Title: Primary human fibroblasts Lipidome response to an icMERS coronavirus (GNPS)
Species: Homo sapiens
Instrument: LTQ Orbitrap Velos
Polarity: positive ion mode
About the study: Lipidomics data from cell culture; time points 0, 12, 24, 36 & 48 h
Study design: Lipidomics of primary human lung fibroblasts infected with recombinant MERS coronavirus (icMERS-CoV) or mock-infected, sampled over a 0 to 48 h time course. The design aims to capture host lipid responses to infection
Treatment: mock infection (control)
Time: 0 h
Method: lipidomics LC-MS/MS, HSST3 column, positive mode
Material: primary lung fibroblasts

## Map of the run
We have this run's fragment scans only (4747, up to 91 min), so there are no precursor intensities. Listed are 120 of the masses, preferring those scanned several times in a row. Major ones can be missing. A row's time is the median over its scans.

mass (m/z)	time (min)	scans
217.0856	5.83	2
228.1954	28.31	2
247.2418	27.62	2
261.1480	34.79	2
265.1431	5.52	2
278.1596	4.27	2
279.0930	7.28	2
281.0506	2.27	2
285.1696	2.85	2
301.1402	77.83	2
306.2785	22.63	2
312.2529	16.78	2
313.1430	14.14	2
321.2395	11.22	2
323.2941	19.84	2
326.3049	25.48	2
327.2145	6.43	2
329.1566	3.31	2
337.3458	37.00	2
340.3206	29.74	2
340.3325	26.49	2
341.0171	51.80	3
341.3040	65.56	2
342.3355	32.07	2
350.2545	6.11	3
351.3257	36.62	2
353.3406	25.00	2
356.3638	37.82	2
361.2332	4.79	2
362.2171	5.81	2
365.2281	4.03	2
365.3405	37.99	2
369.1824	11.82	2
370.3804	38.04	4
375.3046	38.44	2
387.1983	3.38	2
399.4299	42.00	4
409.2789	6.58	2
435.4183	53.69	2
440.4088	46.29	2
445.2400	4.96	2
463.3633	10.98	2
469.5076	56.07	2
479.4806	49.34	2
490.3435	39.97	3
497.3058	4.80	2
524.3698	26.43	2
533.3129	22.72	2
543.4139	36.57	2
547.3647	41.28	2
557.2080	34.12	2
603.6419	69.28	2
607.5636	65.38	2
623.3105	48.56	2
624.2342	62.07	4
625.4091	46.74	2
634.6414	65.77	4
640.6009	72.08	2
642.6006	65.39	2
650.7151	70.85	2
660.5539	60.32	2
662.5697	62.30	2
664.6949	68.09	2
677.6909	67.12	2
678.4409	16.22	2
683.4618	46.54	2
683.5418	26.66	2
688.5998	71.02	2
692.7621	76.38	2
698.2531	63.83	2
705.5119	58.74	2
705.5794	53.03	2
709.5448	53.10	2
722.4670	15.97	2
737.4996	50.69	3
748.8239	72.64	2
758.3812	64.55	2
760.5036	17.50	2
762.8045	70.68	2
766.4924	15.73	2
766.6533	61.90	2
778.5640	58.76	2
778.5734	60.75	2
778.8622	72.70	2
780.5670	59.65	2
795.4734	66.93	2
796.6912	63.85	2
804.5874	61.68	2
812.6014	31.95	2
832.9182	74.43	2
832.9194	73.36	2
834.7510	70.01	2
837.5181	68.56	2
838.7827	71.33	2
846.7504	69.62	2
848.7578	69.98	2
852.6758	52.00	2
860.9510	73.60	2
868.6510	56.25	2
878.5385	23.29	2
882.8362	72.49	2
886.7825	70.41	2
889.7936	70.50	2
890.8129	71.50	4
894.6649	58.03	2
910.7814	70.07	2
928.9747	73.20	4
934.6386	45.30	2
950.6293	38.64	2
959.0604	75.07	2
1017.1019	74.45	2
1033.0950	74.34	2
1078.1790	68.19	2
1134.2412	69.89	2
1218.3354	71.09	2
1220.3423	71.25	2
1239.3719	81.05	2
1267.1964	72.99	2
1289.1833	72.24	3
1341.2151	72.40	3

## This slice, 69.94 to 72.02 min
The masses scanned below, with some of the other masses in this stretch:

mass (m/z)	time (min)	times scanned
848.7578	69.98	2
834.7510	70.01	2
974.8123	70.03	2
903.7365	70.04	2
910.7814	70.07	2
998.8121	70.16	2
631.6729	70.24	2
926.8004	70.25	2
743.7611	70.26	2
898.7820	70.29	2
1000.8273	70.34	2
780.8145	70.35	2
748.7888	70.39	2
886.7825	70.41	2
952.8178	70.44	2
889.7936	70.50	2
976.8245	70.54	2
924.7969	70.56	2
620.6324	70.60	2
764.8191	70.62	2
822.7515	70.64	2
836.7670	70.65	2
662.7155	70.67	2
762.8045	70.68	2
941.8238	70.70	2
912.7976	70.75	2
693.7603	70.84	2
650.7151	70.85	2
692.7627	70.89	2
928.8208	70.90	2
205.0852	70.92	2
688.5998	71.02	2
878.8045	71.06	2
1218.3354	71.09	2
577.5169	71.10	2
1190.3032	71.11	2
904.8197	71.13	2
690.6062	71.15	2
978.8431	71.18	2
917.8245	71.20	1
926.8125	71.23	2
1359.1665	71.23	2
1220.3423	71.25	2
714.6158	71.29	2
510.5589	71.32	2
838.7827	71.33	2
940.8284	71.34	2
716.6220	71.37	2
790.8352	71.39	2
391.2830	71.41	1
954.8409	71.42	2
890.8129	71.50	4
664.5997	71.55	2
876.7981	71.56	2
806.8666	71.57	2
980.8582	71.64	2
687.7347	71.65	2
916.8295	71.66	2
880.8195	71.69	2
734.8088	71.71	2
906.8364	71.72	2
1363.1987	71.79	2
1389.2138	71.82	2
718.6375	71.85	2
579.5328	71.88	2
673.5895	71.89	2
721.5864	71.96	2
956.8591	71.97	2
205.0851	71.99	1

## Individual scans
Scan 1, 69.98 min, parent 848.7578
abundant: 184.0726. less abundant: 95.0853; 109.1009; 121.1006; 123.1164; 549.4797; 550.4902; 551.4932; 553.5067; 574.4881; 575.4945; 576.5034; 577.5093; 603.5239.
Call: Fragments with one fitting formula: 123.1164 C9H15+, 121.1006 C9H13+, 109.1009 C8H13+, 95.0853 C7H11+. No formula scored well. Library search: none.

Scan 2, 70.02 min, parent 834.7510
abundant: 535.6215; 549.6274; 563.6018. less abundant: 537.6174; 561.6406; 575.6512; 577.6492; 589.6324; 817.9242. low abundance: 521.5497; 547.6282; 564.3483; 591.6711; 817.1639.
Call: Ion formula probably C52H100NO6+.

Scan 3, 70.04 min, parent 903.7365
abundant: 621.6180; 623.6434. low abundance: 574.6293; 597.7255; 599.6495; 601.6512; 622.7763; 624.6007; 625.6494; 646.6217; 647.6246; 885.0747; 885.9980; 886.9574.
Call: C57H100NaO6+; most likely C57H100O6 as [M+Na]+. No structure assigned. Estimated probability 0.89. Likely class: Glycerolipids. This scan alone may not settle the call.
Annotated peaks:
m/z 647.6246 C41H84NaO3+
m/z 621.6180 C41H81O3+
m/z 599.6495 C43H83+

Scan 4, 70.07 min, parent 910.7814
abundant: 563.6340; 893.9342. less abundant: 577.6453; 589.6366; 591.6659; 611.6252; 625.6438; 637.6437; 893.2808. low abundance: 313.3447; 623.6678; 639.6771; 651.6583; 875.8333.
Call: Ion formula probably C58H104NO6+. This scan alone may not settle the call.

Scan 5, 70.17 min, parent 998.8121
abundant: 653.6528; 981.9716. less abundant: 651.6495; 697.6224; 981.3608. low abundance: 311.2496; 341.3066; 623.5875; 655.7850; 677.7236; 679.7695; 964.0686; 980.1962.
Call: Ion formula probably C65H108NO6+.
Annotated peaks:
m/z 697.6224 C50H81O+
m/z 653.6528 C46H85O+

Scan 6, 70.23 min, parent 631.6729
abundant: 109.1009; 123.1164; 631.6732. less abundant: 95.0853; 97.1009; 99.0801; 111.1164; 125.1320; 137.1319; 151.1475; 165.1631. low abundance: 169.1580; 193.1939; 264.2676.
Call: Ion formula probably C44H87O+. Estimated probability 0.59.
Annotated peaks:
m/z 631.6732 C44H87O+ (precursor)
m/z 193.1939 C14H25+
m/z 169.1580 C11H21O+
m/z 165.1631 C12H21+
m/z 151.1475 C11H19+
m/z 137.1319 C10H17+
m/z 125.1320 C9H17+
m/z 123.1164 C9H15+
m/z 111.1164 C8H15+
m/z 109.1009 C8H13+
m/z 99.0801 C6H11O+
m/z 97.1009 C7H13+
m/z 95.0853 C7H11+

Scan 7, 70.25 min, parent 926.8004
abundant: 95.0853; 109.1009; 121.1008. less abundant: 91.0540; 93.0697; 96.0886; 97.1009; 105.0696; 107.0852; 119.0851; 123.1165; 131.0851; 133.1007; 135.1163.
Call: Ion formula probably C59H106NO6+.

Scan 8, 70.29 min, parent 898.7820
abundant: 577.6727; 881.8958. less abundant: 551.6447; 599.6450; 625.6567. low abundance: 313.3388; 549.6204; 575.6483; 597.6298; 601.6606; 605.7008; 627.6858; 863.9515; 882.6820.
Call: Ion formula probably C57H104NO6+. This scan alone may not settle the call.

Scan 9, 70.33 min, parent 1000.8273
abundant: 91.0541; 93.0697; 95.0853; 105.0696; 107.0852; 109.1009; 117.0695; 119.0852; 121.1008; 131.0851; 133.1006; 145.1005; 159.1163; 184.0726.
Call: Fragments with one fitting formula: 159.1163 C12H15+, 145.1005 C11H13+, 133.1006 C10H13+, 131.0851 C10H11+, 121.1008 C9H13+, 119.0852 C9H11+, 117.0695 C9H9+, 109.1009 C8H13+, 107.0852 C8H11+, 105.0696 C8H9+, 95.0853 C7H11+, 93.0697 C7H9+, 91.0541 C7H7+. Possible markers: 91.0541 (benzyl or tropylium). No formula scored well. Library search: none.

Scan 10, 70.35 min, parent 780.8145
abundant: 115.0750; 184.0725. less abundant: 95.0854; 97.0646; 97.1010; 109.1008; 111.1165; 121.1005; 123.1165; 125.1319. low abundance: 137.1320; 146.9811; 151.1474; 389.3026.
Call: Fragments with one fitting formula: 151.1474 C11H19+, 137.1320 C10H17+, 125.1319 C9H17+, 123.1165 C9H15+, 121.1005 C9H13+, 111.1165 C8H15+, 109.1008 C8H13+, 97.1010 C7H13+, 95.0854 C7H11+. No formula scored well. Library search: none.

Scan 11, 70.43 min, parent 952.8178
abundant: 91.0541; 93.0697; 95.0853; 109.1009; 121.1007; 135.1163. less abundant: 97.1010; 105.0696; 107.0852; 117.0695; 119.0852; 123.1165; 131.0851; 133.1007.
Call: Ion formula probably C61H108NO6+.

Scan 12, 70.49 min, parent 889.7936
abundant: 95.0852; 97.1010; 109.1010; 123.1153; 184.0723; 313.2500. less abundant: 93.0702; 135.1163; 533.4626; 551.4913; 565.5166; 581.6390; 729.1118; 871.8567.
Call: Fragments with one fitting formula: 135.1163 C10H15+, 109.1010 C8H13+, 97.1010 C7H13+, 95.0852 C7H11+, 93.0702 C7H9+. No formula scored well. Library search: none.

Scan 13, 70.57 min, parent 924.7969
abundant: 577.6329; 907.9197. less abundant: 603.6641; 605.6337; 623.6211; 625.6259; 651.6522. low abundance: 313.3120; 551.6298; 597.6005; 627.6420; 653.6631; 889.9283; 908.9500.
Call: Ion formula probably C59H106NO6+.

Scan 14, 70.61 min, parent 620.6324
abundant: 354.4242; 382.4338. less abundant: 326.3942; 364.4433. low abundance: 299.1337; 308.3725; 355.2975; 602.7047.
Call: The ion is C41H82NO2+. This scan alone may not settle the call.

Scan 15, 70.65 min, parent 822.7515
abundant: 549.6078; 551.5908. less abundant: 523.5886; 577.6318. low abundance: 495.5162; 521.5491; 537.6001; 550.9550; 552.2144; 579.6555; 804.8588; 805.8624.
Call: Ion formula probably C51H100NO6+. This scan alone may not settle the call.

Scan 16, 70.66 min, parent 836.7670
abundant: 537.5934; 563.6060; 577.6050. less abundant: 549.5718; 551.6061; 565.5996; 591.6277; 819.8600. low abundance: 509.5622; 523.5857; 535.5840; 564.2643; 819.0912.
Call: The ion is C52H102NO6+. This scan alone may not settle the call.

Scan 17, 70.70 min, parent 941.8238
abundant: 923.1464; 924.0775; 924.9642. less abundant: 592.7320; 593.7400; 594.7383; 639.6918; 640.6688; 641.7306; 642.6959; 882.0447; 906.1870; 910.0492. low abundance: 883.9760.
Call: Ion formula probably C59H109N2O6+. Another ion of the same compound would help confirm this.

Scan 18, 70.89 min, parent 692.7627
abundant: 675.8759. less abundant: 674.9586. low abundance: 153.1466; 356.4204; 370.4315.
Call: Likely inorganic or metal-containing ion. This scan alone may not settle the call. Estimated probability 0.74.

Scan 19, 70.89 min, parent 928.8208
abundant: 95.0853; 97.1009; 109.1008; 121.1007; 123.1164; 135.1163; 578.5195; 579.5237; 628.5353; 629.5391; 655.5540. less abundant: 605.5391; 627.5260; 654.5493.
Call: Fragments with one fitting formula: 135.1163 C10H15+, 123.1164 C9H15+, 121.1007 C9H13+, 109.1008 C8H13+, 97.1009 C7H13+, 95.0853 C7H11+. No formula scored well. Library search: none.

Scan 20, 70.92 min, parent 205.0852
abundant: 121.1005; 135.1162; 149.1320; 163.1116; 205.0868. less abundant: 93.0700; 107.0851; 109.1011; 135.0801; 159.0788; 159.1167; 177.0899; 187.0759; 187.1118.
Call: Ion formula probably C12H13O3+. This spectrum alone may not be enough to confirm it.

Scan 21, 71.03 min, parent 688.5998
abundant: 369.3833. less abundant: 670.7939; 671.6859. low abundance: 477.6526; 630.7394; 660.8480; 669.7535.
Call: Ion formula probably C47H78NO2+. This scan alone may not settle the call. Much of the strong signal is not assigned to this ion.

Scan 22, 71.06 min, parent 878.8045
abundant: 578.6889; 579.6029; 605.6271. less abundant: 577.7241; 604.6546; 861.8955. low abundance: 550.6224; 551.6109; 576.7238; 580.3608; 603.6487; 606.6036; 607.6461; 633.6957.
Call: The ion is C55H106NO6+. The selected precursor is its M+2 isotope peak.

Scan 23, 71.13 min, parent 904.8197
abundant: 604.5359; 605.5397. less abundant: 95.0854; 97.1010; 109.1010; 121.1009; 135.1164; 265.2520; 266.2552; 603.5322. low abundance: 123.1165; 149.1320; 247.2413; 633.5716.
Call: Ion formula probably C57H108NO6+. The selected precursor is its M+2 isotope peak. Estimated probability 0.79.

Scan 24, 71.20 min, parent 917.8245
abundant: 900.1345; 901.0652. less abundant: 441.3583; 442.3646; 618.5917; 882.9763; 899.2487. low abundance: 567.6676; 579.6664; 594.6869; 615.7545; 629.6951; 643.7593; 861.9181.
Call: Ion formula probably C57H109N2O6+. Another ion of the same compound would help confirm this.

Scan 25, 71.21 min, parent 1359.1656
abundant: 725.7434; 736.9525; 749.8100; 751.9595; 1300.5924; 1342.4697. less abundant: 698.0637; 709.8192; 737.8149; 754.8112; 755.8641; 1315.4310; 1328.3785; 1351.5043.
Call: Ion formula probably C94H152NO4+. Another ion of the same compound would help confirm this. Much of the strong signal is not assigned to this ion.

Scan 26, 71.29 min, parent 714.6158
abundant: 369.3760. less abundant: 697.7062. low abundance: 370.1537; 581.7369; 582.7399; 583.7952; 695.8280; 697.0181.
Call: Ion formula probably C49H80NO2+. This scan alone may not settle the call.

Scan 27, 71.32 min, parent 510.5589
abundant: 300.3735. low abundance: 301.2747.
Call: The ion is C34H72NO+. This scan alone may not settle the call.

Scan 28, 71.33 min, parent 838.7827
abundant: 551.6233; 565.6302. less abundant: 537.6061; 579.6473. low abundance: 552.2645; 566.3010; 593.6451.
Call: The ion is C52H104NO6+. This scan alone may not settle the call.

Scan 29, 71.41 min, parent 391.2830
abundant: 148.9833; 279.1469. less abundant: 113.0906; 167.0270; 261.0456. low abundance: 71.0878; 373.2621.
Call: Likely siloxane background ion. This scan alone may not settle the call. Estimated probability 0.93.

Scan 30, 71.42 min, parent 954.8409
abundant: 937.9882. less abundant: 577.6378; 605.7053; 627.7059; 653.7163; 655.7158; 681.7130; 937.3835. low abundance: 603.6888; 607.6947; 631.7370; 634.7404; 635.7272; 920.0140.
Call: Ion formula probably C61H112NO6+. Much of the strong signal is not assigned to this ion.

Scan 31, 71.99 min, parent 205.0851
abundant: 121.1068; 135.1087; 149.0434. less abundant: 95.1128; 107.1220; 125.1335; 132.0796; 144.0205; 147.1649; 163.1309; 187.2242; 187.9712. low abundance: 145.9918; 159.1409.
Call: The ion is C12H13O3+. This scan alone may not settle the call. Much of the strong signal is not assigned to this ion.

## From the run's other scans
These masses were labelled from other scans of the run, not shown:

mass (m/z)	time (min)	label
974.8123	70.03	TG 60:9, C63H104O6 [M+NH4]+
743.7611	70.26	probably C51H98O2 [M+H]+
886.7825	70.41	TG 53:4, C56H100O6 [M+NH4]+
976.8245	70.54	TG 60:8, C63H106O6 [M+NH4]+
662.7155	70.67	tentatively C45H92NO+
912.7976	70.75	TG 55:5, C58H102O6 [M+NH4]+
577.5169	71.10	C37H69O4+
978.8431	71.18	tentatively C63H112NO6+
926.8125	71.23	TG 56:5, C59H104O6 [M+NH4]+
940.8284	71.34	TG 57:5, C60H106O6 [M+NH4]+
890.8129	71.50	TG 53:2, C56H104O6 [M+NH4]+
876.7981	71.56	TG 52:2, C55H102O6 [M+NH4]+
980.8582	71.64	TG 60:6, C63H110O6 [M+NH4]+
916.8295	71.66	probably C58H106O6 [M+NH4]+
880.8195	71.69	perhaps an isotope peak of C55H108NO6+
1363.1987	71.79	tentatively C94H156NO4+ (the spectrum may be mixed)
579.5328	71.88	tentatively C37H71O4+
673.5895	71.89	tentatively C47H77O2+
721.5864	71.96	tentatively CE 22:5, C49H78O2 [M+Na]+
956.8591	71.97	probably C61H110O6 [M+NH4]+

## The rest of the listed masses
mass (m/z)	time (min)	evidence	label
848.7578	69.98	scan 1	not assigned
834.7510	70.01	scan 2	tentatively C52H100NO6+
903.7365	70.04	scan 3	probably C57H100O6 [M+Na]+
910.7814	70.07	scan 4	tentatively C58H104NO6+
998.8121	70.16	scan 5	tentatively C65H108NO6+
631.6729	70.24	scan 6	tentatively C44H87O+
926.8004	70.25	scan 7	perhaps an isotope peak of C59H106NO6+
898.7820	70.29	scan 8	tentatively C57H104NO6+
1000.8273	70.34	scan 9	not assigned
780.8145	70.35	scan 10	not assigned
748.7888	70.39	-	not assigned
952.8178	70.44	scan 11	perhaps an isotope peak of C61H108NO6+
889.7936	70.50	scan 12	not assigned
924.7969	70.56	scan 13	tentatively C59H106NO6+
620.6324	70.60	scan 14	probably C41H82NO2+
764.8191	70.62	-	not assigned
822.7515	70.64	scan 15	tentatively C51H100NO6+
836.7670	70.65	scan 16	probably C52H102NO6+
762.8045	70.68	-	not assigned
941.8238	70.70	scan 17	tentatively C59H109N2O6+
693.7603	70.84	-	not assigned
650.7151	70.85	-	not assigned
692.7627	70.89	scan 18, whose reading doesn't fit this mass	not assigned
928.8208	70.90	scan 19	not assigned
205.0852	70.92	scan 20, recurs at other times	tentatively C12H13O3+ (perhaps background, or a peak's tail)
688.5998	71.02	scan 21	tentatively C47H78NO2+ (the spectrum may be mixed)
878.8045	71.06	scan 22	perhaps an isotope peak of C55H106NO6+
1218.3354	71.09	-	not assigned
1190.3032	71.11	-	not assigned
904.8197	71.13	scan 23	perhaps an isotope peak of C57H108NO6+
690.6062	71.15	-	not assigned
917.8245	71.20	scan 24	tentatively C57H109N2O6+
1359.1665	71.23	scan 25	tentatively C94H152NO4+ (the spectrum may be mixed)
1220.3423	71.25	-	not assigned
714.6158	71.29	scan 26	tentatively C49H80NO2+
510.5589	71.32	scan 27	probably C34H72NO+
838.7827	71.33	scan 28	probably C52H104NO6+
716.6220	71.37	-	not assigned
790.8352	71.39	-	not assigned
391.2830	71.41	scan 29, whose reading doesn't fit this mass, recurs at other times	not assigned (perhaps background, or a peak's tail)
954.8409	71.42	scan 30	tentatively C61H112NO6+ (the spectrum may be mixed)
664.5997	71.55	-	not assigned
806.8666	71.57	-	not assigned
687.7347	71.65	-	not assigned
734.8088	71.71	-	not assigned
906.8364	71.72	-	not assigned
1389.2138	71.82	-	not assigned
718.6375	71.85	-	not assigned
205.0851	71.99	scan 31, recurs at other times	probably C12H13O3+ (the spectrum may be mixed) (perhaps background, or a peak's tail)